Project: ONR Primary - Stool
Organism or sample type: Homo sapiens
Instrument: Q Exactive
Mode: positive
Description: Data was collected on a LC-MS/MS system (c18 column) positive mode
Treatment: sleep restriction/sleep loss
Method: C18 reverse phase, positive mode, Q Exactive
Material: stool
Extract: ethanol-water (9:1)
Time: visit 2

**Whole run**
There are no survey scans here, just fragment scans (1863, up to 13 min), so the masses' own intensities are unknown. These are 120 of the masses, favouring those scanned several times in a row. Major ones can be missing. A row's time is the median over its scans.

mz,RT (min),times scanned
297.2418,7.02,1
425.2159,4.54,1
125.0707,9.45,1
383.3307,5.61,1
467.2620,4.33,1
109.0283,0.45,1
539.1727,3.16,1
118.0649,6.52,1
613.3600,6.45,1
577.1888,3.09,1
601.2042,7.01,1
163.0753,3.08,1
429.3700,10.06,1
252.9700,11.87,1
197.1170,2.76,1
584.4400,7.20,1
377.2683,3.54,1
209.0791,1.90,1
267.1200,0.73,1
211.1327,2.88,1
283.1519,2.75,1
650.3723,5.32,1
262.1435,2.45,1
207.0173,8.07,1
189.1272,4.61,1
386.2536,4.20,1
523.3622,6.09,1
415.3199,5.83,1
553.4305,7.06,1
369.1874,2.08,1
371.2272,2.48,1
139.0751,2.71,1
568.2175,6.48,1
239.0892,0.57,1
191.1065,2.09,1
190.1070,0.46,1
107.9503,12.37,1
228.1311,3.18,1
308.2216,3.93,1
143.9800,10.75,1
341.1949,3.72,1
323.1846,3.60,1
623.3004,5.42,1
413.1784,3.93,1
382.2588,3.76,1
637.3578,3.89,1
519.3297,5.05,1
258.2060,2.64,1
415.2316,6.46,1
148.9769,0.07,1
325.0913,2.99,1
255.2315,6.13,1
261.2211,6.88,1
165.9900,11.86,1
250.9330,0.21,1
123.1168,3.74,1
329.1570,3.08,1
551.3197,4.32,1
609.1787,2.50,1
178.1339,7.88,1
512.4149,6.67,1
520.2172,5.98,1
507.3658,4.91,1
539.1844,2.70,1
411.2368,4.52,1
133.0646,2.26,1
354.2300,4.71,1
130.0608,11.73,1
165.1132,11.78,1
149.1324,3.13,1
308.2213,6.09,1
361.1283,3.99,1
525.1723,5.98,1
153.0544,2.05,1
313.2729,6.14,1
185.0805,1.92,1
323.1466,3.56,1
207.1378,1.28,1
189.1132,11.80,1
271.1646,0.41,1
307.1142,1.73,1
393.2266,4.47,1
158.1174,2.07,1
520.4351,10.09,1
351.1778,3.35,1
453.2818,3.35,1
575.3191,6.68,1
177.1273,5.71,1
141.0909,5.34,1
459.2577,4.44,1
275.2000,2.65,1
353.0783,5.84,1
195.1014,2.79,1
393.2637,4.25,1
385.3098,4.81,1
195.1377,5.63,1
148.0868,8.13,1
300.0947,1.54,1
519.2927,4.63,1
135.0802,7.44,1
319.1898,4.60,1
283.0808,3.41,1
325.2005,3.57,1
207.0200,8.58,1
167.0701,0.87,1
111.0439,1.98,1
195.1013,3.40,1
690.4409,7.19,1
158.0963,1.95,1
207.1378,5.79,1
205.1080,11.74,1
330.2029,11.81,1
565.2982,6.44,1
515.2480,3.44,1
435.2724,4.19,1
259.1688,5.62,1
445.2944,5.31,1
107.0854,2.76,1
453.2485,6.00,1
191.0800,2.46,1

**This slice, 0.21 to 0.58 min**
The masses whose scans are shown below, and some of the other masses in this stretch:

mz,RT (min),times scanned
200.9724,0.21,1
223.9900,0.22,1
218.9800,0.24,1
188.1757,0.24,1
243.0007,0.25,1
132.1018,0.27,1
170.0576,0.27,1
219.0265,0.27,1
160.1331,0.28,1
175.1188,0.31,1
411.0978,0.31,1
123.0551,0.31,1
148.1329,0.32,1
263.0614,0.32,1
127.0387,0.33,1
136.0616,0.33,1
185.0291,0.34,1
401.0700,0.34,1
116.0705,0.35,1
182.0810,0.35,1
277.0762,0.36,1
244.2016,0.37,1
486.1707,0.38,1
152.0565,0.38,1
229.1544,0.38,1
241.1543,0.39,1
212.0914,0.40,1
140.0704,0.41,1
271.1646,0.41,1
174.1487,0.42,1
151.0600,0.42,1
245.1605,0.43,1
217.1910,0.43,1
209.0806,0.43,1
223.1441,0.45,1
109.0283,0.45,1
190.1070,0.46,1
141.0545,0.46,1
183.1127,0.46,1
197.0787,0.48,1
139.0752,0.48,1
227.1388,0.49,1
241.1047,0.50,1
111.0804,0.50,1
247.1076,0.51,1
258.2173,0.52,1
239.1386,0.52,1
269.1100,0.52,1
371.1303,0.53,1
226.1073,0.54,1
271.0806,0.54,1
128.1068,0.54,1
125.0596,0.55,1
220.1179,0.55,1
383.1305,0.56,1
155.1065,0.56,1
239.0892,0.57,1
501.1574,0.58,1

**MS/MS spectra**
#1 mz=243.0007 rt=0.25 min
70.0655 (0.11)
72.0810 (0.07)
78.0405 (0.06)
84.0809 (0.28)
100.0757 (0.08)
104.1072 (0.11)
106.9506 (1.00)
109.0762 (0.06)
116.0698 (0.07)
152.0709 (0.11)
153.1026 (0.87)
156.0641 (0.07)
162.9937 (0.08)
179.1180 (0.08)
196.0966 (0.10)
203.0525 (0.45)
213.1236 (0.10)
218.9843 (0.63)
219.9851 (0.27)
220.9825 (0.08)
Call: Unknown.

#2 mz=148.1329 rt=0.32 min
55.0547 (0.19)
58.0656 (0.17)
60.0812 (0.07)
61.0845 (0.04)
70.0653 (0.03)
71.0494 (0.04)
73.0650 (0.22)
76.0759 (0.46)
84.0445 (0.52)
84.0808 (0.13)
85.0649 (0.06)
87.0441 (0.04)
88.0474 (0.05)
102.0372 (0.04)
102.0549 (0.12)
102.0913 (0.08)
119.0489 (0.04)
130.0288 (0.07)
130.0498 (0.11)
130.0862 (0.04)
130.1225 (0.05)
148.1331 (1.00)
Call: Likely formula C7H17NO2 ([M+H]+, ion C7H18NO2+).
Peak formulas, by exact mass:
148.1331 = C7H18NO2+ (precursor)
130.1225 = C7H16NO+ (loss of H2O)
102.0913 = C5H12NO+ (loss of C2H6O)
85.0649 = C5H9O+
84.0808 = C5H10N+
76.0759 = C3H10NO+ (loss of C4H8O)
73.0650 = C4H9O+ (loss of C3H9NO)
71.0494 = C4H7O+
70.0653 = C4H8N+
60.0812 = C3H10N+ (loss of C4H8O2)
58.0656 = C3H8N+ (loss of C4H10O2)
55.0547 = C4H7+
Ranked candidates for C7H17NO2 [M+H]+:
4-(3-hydroxypropylamino)butan-1-ol, OCCCCNCCCO, p=0.32
3-(3-hydroxypropylamino)butan-1-ol, CC(CCO)NCCCO, p=0.03
none of these, p=0.65

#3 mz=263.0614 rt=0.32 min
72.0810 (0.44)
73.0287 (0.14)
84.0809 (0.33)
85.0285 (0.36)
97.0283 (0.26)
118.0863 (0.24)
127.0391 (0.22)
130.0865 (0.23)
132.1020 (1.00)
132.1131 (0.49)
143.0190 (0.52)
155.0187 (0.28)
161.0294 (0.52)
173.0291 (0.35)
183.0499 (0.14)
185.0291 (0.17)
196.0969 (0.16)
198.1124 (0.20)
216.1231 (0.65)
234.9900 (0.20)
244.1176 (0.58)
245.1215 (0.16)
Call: No annotation.

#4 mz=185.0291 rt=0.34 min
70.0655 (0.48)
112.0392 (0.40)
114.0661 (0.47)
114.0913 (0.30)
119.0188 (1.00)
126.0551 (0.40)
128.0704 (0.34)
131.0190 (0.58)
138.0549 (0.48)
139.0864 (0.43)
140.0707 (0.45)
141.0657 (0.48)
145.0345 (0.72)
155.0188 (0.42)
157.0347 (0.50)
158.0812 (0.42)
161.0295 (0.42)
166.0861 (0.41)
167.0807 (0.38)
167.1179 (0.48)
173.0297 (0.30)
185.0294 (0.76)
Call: Neutral losses: CO to 157.0347, CH2O to 155.0188.

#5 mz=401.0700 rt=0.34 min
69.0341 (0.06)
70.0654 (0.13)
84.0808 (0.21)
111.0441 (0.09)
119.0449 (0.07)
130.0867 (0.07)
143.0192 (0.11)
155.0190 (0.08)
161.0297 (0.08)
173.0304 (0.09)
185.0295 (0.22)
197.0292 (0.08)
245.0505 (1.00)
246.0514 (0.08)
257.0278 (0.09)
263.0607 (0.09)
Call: Candidate ion formulas, none certain: C10H18N4O11P+, score 0.25. Low-mass fragments fit 130.0867 C6H12NO2+, 111.0441 C6H7O2+, 84.0808 C5H10N+, 70.0654 C4H8N+, 69.0341 C4H5O+.

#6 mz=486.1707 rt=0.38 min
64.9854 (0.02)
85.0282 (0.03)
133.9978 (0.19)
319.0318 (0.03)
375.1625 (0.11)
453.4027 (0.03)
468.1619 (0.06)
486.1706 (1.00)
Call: Neutral losses: H2O to 468.1619. Low-mass fragments fit 85.0282 C4H5O2+.

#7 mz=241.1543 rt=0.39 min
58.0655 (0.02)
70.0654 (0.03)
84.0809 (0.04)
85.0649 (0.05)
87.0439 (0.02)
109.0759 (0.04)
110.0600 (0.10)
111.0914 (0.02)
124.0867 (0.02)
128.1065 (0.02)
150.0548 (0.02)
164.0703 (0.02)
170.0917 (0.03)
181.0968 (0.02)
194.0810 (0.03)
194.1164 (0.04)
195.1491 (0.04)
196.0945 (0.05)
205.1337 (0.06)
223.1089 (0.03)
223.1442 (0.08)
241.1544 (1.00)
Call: The ion is C12H21N2O3+.
Peak formulas, by exact mass:
241.1544 = C12H21N2O3+ (precursor)
223.1442 = C12H19N2O2+ (loss of H2O)
205.1337 = C12H17N2O+ (loss of 2 H2O)
195.1491 = C11H19N2O+ (loss of CH2O2)
181.0968 = C9H13N2O2+ (loss of C3H8O)
164.0703 = C9H10NO2+
128.1065 = C7H14NO+
111.0914 = C6H11N2+
110.0600 = C6H8NO+
109.0759 = C6H9N2+
87.0439 = C4H7O2+
85.0649 = C5H9O+
84.0809 = C5H10N+
70.0654 = C4H8N+
58.0655 = C3H8N+

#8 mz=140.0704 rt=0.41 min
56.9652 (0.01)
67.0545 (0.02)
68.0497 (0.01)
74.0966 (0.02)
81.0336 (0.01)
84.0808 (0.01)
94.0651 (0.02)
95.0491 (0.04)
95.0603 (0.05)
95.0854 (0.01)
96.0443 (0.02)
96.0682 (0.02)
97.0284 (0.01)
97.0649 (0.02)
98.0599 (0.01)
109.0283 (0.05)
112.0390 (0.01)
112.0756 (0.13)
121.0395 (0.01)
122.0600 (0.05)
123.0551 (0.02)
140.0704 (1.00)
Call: The ion is C7H10NO2+.
Peak formulas, by exact mass:
140.0704 = C7H10NO2+ (precursor)
122.0600 = C7H8NO+ (loss of H2O)
112.0756 = C6H10NO+ (loss of CO)
112.0390 = C5H6NO2+ (loss of C2H4)
109.0283 = C6H5O2+ (loss of CH5N)
98.0599 = C5H8NO+ (loss of C2H2O)
97.0649 = C6H9O+ (loss of HNCO)
97.0284 = C5H5O2+ (loss of C2H5N)
96.0443 = C5H6NO+ (loss of C2H4O)
95.0491 = C6H7O+ (loss of CH3NO)
94.0651 = C6H8N+ (loss of CH2O2)
84.0808 = C5H10N+ (loss of C2O2)
81.0336 = C5H5O+ (loss of C2H5NO)
68.0497 = C4H6N+ (loss of C3H4O2)
67.0545 = C5H7+ (loss of C2H3NO2)

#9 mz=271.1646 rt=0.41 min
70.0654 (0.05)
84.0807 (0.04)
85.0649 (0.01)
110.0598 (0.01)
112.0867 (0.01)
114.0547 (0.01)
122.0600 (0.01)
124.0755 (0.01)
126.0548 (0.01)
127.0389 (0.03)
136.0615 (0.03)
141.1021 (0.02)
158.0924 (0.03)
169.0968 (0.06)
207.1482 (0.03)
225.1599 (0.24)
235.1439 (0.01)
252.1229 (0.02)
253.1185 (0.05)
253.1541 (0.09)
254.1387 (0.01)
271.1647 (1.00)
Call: Likely formula C13H22N2O4 ([M+H]+, ion C13H23N2O4+).
Peak formulas, by exact mass:
271.1647 = C13H23N2O4+ (precursor)
254.1387 = C13H20NO4+ (loss of NH3)
253.1541 = C13H21N2O3+ (loss of H2O)
235.1439 = C13H19N2O2+ (loss of 2 H2O)
225.1599 = C12H21N2O2+ (loss of CH2O2)
207.1482 = C12H19N2O+ (loss of CH2O2 + H2O)
169.0968 = C8H13N2O2+
141.1021 = C7H13N2O+
127.0389 = C6H7O3+
126.0548 = C6H8NO2+
124.0755 = C7H10NO+
122.0600 = C7H8NO+
114.0547 = C5H8NO2+
110.0598 = C6H8NO+
85.0649 = C5H9O+
84.0807 = C5H10N+
70.0654 = C4H8N+

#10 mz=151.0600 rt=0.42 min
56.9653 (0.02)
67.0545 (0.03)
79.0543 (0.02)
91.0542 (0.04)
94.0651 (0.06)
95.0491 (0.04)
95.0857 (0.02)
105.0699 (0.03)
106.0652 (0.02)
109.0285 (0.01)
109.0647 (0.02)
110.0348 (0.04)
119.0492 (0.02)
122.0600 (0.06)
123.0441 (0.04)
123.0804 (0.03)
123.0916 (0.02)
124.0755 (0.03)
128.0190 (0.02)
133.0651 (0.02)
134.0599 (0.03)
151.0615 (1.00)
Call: Low-mass fragments fit 110.0348 C4H4N3O+.

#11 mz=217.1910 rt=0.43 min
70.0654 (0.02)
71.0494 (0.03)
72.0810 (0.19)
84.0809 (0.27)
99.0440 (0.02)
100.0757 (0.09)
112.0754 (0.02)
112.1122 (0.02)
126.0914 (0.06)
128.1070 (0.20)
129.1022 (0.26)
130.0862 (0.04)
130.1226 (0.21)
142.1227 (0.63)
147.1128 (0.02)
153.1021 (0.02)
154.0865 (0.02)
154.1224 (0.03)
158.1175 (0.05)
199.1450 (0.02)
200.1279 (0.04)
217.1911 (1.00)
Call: The ion is C11H25N2O2+.
Peak formulas, by exact mass:
217.1911 = C11H25N2O2+ (precursor)
158.1175 = C8H16NO2+ (loss of C3H9N)
154.1224 = C9H16NO+
142.1227 = C8H16NO+ (loss of C3H9NO)
130.1226 = C7H16NO+ (loss of C4H9NO)
130.0862 = C6H12NO2+ (loss of C5H13N)
129.1022 = C6H13N2O+ (loss of C5H12O)
128.1070 = C7H14NO+ (loss of C4H11NO)
100.0757 = C5H10NO+
84.0809 = C5H10N+
72.0810 = C4H10N+
71.0494 = C4H7O+

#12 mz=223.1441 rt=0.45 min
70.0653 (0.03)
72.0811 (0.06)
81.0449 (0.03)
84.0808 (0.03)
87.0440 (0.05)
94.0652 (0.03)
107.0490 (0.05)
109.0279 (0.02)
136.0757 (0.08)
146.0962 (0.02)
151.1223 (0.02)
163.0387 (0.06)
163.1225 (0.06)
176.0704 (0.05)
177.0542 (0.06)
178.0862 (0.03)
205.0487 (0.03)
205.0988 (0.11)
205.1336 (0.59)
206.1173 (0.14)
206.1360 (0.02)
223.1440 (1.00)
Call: The ion is C12H19N2O2+.
Peak formulas, by exact mass:
223.1440 = C12H19N2O2+ (precursor)
206.1173 = C12H16NO2+ (loss of NH3)
205.1336 = C12H17N2O+ (loss of H2O)
178.0862 = C10H12NO2+ (loss of C2H7N)
163.1225 = C10H15N2+ (loss of C2H4O2)
146.0962 = C10H12N+ (loss of C2H7NO2)
136.0757 = C8H10NO+ (loss of C4H9NO)
107.0490 = C7H7O+
94.0652 = C6H8N+
87.0440 = C4H7O2+
84.0808 = C5H10N+
81.0449 = C4H5N2+
72.0811 = C4H10N+
70.0653 = C4H8N+

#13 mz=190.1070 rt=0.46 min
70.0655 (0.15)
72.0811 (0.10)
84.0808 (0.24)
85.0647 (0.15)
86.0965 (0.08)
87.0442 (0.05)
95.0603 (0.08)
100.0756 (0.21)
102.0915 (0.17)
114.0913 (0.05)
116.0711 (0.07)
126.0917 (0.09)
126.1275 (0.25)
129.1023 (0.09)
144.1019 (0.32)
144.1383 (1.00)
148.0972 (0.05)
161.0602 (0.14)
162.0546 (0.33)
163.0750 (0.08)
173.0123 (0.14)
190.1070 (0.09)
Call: The ion is C8H16NO4+.

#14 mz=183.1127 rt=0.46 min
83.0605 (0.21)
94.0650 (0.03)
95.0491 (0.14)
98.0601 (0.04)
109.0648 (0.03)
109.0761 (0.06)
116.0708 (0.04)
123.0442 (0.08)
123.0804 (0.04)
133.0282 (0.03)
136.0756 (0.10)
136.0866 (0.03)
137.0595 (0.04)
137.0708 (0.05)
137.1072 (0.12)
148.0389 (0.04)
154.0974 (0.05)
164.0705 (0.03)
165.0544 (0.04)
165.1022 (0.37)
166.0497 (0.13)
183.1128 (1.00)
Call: Likely formula C9H14N2O2 ([M+H]+, ion C9H15N2O2+).
Peak formulas, by exact mass:
183.1128 = C9H15N2O2+ (precursor)
165.1022 = C9H13N2O+ (loss of H2O)
137.1072 = C8H13N2+ (loss of CH2O2)
137.0708 = C7H9N2O+ (loss of C2H6O)
137.0595 = C8H9O2+ (loss of CH6N2)
136.0756 = C8H10NO+ (loss of CH5NO)
123.0442 = C7H7O2+ (loss of C2H8N2)
116.0708 = C5H10NO2+ (loss of C4H5N)
109.0761 = C6H9N2+ (loss of C3H6O2)
109.0648 = C7H9O+ (loss of C2H6N2O)
98.0601 = C5H8NO+ (loss of C4H7NO)
95.0491 = C6H7O+ (loss of C3H8N2O)
94.0650 = C6H8N+ (loss of C3H7NO2)
83.0605 = C4H7N2+

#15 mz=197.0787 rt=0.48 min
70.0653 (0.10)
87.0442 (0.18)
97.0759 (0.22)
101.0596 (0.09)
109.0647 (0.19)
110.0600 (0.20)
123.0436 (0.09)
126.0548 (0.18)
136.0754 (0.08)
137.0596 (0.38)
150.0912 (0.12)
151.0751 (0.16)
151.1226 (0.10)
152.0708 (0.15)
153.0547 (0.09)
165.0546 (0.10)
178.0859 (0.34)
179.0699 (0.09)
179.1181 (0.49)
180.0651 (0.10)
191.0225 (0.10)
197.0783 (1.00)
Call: Low-mass fragments fit 153.0547 C8H9O3+, 152.0708 C8H10NO2+, 126.0548 C6H8NO2+, 101.0596 C5H9O2+, 87.0442 C4H7O2+.

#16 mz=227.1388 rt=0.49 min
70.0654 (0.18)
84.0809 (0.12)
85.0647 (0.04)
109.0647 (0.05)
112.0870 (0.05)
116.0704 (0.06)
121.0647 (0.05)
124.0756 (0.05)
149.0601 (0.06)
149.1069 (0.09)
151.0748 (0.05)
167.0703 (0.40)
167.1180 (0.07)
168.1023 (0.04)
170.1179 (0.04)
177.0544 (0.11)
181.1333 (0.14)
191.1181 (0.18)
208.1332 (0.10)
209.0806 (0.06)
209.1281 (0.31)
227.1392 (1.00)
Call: Likely formula C11H18N2O3 ([M+H]+, ion C11H19N2O3+).
Peak formulas, by exact mass:
227.1392 = C11H19N2O3+ (precursor)
209.1281 = C11H17N2O2+ (loss of H2O)
191.1181 = C11H15N2O+ (loss of 2 H2O)
181.1333 = C10H17N2O+ (loss of CH2O2)
170.1179 = C9H16NO2+ (loss of C2H3NO)
168.1023 = C9H14NO2+ (loss of C2H5NO)
167.1180 = C9H15N2O+ (loss of C2H4O2)
167.0703 = C9H11O3+ (loss of C2H8N2)
151.0748 = C9H11O2+ (loss of C2H8N2O)
149.1069 = C9H13N2+ (loss of C2H6O3)
149.0601 = C9H9O2+
124.0756 = C7H10NO+
121.0647 = C8H9O+
116.0704 = C5H10NO2+
109.0647 = C7H9O+
85.0647 = C5H9O+
84.0809 = C5H10N+
70.0654 = C4H8N+

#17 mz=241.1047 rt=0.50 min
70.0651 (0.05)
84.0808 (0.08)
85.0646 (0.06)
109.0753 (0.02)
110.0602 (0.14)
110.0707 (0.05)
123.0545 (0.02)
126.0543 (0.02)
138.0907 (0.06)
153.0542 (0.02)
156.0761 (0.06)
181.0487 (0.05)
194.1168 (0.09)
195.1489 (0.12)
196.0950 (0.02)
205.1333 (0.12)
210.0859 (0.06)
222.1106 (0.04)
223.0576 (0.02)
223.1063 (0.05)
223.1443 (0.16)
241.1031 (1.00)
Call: Low-mass fragments fit 110.0707 C5H8N3+, 110.0602 C6H8NO+, 85.0646 C5H9O+, 84.0808 C5H10N+, 70.0651 C4H8N+.

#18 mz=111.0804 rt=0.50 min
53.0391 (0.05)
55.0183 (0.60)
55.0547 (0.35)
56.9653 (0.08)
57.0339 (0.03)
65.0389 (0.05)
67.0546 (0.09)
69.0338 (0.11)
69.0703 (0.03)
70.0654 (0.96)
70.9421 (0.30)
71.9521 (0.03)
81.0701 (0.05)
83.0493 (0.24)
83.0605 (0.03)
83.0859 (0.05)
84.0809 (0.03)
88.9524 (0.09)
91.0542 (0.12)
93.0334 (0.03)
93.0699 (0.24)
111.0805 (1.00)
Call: Neutral losses: H2O to 93.0699, C2H4 to 83.0493, C3H6 to 69.0338, C4H8 to 55.0183. Low-mass fragments fit 93.0699 C7H9+, 83.0493 C5H7O+, 81.0701 C6H9+, 70.0654 C4H8N+, 69.0338 C4H5O+, 67.0546 C5H7+, 65.0389 C5H5+, 55.0547 C4H7+, 55.0183 C3H3O+.

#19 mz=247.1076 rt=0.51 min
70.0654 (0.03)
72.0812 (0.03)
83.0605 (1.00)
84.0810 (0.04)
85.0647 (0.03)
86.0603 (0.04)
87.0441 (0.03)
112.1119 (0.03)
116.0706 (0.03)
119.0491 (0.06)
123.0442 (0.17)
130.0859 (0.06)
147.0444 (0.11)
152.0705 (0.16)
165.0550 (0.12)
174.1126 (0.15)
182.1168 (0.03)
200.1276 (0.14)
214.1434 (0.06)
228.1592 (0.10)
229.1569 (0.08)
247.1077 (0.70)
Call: Likely formula C13H14N2O3 ([M+H]+, ion C13H15N2O3+).
Peak formulas, by exact mass:
247.1077 = C13H15N2O3+ (precursor)
165.0550 = C9H9O3+ (loss of C4H6N2)
152.0705 = C8H10NO2+ (loss of C5H5NO)
147.0444 = C9H7O2+
123.0442 = C7H7O2+
119.0491 = C8H7O+
83.0605 = C4H7N2+
Ranked candidates for C13H14N2O3 [M+H]+:
Cc1nccn1C(Cc1ccc(O)cc1)C(=O)O (in silico), p=0.13
none of these, p=0.87

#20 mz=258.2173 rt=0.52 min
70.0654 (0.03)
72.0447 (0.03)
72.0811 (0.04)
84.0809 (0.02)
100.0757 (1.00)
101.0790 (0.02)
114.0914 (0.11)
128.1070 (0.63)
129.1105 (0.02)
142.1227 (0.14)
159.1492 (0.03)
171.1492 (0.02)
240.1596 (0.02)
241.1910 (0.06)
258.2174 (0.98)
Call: Likely formula C13H27N3O2 ([M+H]+, ion C13H28N3O2+).
Peak formulas, by exact mass:
258.2174 = C13H28N3O2+ (precursor)
241.1910 = C13H25N2O2+ (loss of NH3)
142.1227 = C8H16NO+
128.1070 = C7H14NO+
114.0914 = C6H12NO+
100.0757 = C5H10NO+
Ranked candidates for C13H27N3O2 [M+H]+:
CCCC(=O)NCCCCNCCCNC(C)=O (in silico), p=0.12
CCCC(=O)NCCCNCCCCNC(C)=O (in silico), p=0.07
none of these, p=0.81

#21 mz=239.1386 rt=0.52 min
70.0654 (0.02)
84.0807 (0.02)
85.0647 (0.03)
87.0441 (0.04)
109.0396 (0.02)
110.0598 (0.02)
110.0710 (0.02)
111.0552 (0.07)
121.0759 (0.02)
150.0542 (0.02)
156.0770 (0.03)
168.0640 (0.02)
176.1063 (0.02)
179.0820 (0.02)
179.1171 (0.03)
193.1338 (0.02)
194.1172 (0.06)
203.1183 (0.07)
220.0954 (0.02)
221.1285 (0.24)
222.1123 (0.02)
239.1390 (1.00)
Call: Likely formula C12H18N2O3 ([M+H]+, ion C12H19N2O3+).
Peak formulas, by exact mass:
239.1390 = C12H19N2O3+ (precursor)
222.1123 = C12H16NO3+ (loss of NH3)
221.1285 = C12H17N2O2+ (loss of H2O)
203.1183 = C12H15N2O+ (loss of 2 H2O)
194.1172 = C11H16NO2+ (loss of CH3NO)
193.1338 = C11H17N2O+ (loss of CH2O2)
179.1171 = C10H15N2O+ (loss of C2H4O2)
179.0820 = C9H11N2O2+ (loss of C3H8O)
176.1063 = C11H14NO+ (loss of CH5NO2)
150.0542 = C8H8NO2+ (loss of C4H11NO)
121.0759 = C7H9N2+
111.0552 = C5H7N2O+
110.0598 = C6H8NO+
109.0396 = C5H5N2O+
87.0441 = C4H7O2+
85.0647 = C5H9O+
84.0807 = C5H10N+
70.0654 = C4H8N+

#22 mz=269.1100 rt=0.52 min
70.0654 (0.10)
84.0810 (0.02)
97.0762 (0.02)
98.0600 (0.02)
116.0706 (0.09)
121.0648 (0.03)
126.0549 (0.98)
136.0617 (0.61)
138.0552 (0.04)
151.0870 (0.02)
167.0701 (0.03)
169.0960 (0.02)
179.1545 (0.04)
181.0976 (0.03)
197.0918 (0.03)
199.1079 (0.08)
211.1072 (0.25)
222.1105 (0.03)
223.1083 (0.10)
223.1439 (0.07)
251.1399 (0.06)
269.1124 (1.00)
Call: Tentatively gamma-glutamylvaline, CC(C)C(NC(=O)CCC(N)C(=O)O)C(=O)O (C10H18N2O5, [M+Na]+). This ion alone may not settle the call.
Peak formulas, by exact mass:
269.1124 = C10H18N2NaO5+ (precursor)
211.1072 = C10H15N2O3+
199.1079 = C9H15N2O3+ (loss of CH3NaO2)
126.0549 = C6H8NO2+
116.0706 = C5H10NO2+
70.0654 = C4H8N+

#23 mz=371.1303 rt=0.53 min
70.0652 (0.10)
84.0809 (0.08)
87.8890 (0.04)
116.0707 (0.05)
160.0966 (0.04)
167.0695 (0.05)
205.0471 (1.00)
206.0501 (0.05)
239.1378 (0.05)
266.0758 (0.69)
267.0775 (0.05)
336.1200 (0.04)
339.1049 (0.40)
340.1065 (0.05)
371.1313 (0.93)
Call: Neutral losses: CH4O to 339.1049. Low-mass fragments fit 116.0707 C5H10NO2+, 84.0809 C5H10N+, 70.0652 C4H8N+.

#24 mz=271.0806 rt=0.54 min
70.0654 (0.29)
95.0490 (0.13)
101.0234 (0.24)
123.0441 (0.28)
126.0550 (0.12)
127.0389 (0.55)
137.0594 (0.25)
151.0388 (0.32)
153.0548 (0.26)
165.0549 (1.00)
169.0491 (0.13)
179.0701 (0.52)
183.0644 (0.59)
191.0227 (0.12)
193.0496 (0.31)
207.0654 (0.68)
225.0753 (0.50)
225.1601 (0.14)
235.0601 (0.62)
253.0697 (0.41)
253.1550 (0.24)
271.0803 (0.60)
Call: Ion C12H15O7+; neutral C12H14O7, RDBE 6; structure open.
Peak formulas, by exact mass:
271.0803 = C12H15O7+ (precursor)
253.0697 = C12H13O6+ (loss of H2O)
235.0601 = C12H11O5+ (loss of 2 H2O)
225.0753 = C11H13O5+ (loss of CH2O2)
207.0654 = C11H11O4+ (loss of CH2O2 + H2O)
193.0496 = C10H9O4+ (loss of C2H6O3)
183.0644 = C9H11O4+ (loss of C3H4O3)
179.0701 = C10H11O3+ (loss of C2H4O4)
169.0491 = C8H9O4+
165.0549 = C9H9O3+
153.0548 = C8H9O3+
151.0388 = C8H7O3+
137.0594 = C8H9O2+
127.0389 = C6H7O3+
123.0441 = C7H7O2+
101.0234 = C4H5O3+
95.0490 = C6H7O+

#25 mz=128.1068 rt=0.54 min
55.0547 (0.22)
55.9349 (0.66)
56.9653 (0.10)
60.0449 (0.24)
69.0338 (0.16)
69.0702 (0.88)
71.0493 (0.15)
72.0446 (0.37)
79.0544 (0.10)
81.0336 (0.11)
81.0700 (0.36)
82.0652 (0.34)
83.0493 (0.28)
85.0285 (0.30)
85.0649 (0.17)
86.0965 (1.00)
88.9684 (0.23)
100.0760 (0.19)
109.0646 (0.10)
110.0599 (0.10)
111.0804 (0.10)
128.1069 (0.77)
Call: Likely formula C7H13NO ([M+H]+, ion C7H14NO+).
Peak formulas, by exact mass:
128.1069 = C7H14NO+ (precursor)
111.0804 = C7H11O+ (loss of NH3)
100.0760 = C5H10NO+ (loss of C2H4)
86.0965 = C5H12N+ (loss of C2H2O)
85.0649 = C5H9O+ (loss of C2H5N)
83.0493 = C5H7O+ (loss of C2H7N)
82.0652 = C5H8N+ (loss of C2H6O)
81.0700 = C6H9+ (loss of CH5NO)
79.0544 = C6H7+
72.0446 = C3H6NO+ (loss of C4H8)
71.0493 = C4H7O+ (loss of C3H7N)
69.0702 = C5H9+ (loss of C2H5NO)
69.0338 = C4H5O+ (loss of C3H9N)
60.0449 = C2H6NO+ (loss of C5H8)
55.0547 = C4H7+ (loss of C3H7NO)

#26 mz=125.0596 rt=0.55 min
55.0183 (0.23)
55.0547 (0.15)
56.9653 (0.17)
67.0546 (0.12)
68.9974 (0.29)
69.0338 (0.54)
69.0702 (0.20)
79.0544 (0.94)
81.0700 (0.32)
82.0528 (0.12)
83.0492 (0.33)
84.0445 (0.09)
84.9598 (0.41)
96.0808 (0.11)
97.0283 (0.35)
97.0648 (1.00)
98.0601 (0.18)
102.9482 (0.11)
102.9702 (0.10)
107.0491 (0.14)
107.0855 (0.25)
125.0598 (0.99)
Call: Likely formula C7H8O2 ([M+H]+, ion C7H9O2+).
Peak formulas, by exact mass:
125.0598 = C7H9O2+ (precursor)
107.0491 = C7H7O+ (loss of H2O)
97.0648 = C6H9O+ (loss of CO)
97.0283 = C5H5O2+ (loss of C2H4)
83.0492 = C5H7O+ (loss of C2H2O)
81.0700 = C6H9+ (loss of CO2)
79.0544 = C6H7+ (loss of CH2O2)
69.0702 = C5H9+ (loss of C2O2)
69.0338 = C4H5O+ (loss of C3H4O)
68.9974 = C3HO2+ (loss of C4H8)
67.0546 = C5H7+ (loss of C2H2O2)
55.0547 = C4H7+ (loss of C3H2O2)
55.0183 = C3H3O+ (loss of C4H6O)
Ranked candidates for C7H8O2 [M+H]+:
Methylhydroquinone, Cc1cc(O)ccc1O, p=0.05
Gastrodigenin, OCc1ccc(O)cc1, p=0.04
3-hydroxybenzyl alcohol, OCc1cccc(O)c1, p=0.04
none of these, p=0.87

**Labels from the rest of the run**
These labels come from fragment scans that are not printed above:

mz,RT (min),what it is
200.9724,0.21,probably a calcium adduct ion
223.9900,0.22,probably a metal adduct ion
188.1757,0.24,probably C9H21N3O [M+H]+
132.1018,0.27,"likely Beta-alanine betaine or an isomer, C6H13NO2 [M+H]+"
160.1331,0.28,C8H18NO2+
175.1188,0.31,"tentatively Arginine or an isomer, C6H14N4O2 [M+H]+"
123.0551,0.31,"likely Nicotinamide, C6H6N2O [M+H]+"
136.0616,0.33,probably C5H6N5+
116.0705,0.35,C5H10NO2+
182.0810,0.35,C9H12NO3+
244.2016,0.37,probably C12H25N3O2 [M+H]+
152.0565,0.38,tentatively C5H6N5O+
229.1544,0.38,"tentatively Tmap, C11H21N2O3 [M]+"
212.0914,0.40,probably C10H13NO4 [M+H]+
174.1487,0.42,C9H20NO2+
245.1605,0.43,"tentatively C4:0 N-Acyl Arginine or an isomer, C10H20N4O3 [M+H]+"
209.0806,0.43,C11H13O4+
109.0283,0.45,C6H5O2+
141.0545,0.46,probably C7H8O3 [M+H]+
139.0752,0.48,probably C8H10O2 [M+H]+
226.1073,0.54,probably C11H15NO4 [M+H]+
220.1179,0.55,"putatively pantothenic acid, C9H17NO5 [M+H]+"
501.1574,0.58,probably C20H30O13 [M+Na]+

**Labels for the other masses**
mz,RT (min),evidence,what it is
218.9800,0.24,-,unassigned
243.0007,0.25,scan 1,unassigned
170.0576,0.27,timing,probably [M+K]+ of the molecule that gives 132.1018 (likely Beta-alanine betaine or an isomer)
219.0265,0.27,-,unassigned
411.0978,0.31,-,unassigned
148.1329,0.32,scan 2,probably C7H17NO2 [M+H]+
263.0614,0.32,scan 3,unassigned
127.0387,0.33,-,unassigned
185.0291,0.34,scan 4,unassigned
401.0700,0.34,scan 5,unassigned
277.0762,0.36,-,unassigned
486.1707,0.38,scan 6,unassigned
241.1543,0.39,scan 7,C12H21N2O3+
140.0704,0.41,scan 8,C7H10NO2+
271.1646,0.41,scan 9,probably C13H22N2O4 [M+H]+
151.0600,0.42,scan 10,unassigned
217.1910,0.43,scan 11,C11H25N2O2+
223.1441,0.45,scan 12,C12H19N2O2+
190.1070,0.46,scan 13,probably C8H16NO4+
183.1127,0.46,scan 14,probably C9H14N2O2 [M+H]+
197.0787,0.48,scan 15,unassigned
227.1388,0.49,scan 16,probably C11H18N2O3 [M+H]+
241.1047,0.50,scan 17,unassigned
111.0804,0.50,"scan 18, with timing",probably [M+H-NH3]+ of the molecule that gives 128.1068 (C7H13NO)
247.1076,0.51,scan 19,probably C13H14N2O3 [M+H]+
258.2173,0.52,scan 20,probably C13H27N3O2 [M+H]+
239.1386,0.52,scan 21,probably C12H18N2O3 [M+H]+
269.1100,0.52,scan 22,"tentatively gamma-glutamylvaline, C10H18N2O5 [M+Na]+"
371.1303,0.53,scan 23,unassigned
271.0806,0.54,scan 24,C12H15O7+
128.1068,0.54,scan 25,probably C7H13NO [M+H]+
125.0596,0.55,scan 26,probably C7H8O2 [M+H]+
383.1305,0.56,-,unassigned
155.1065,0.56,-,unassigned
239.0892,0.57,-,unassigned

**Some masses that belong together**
- At 0.27 min, 2 masses probably come from one molecule, likely Beta-alanine betaine or an isomer (C6H13NO2): 132.1018 [M+H]+ and 170.0576 [M+K]+.
- At 0.54 min, 2 masses probably come from one molecule, C7H13NO: 128.1068 [M+H]+ and 111.0804 [M+H-NH3]+.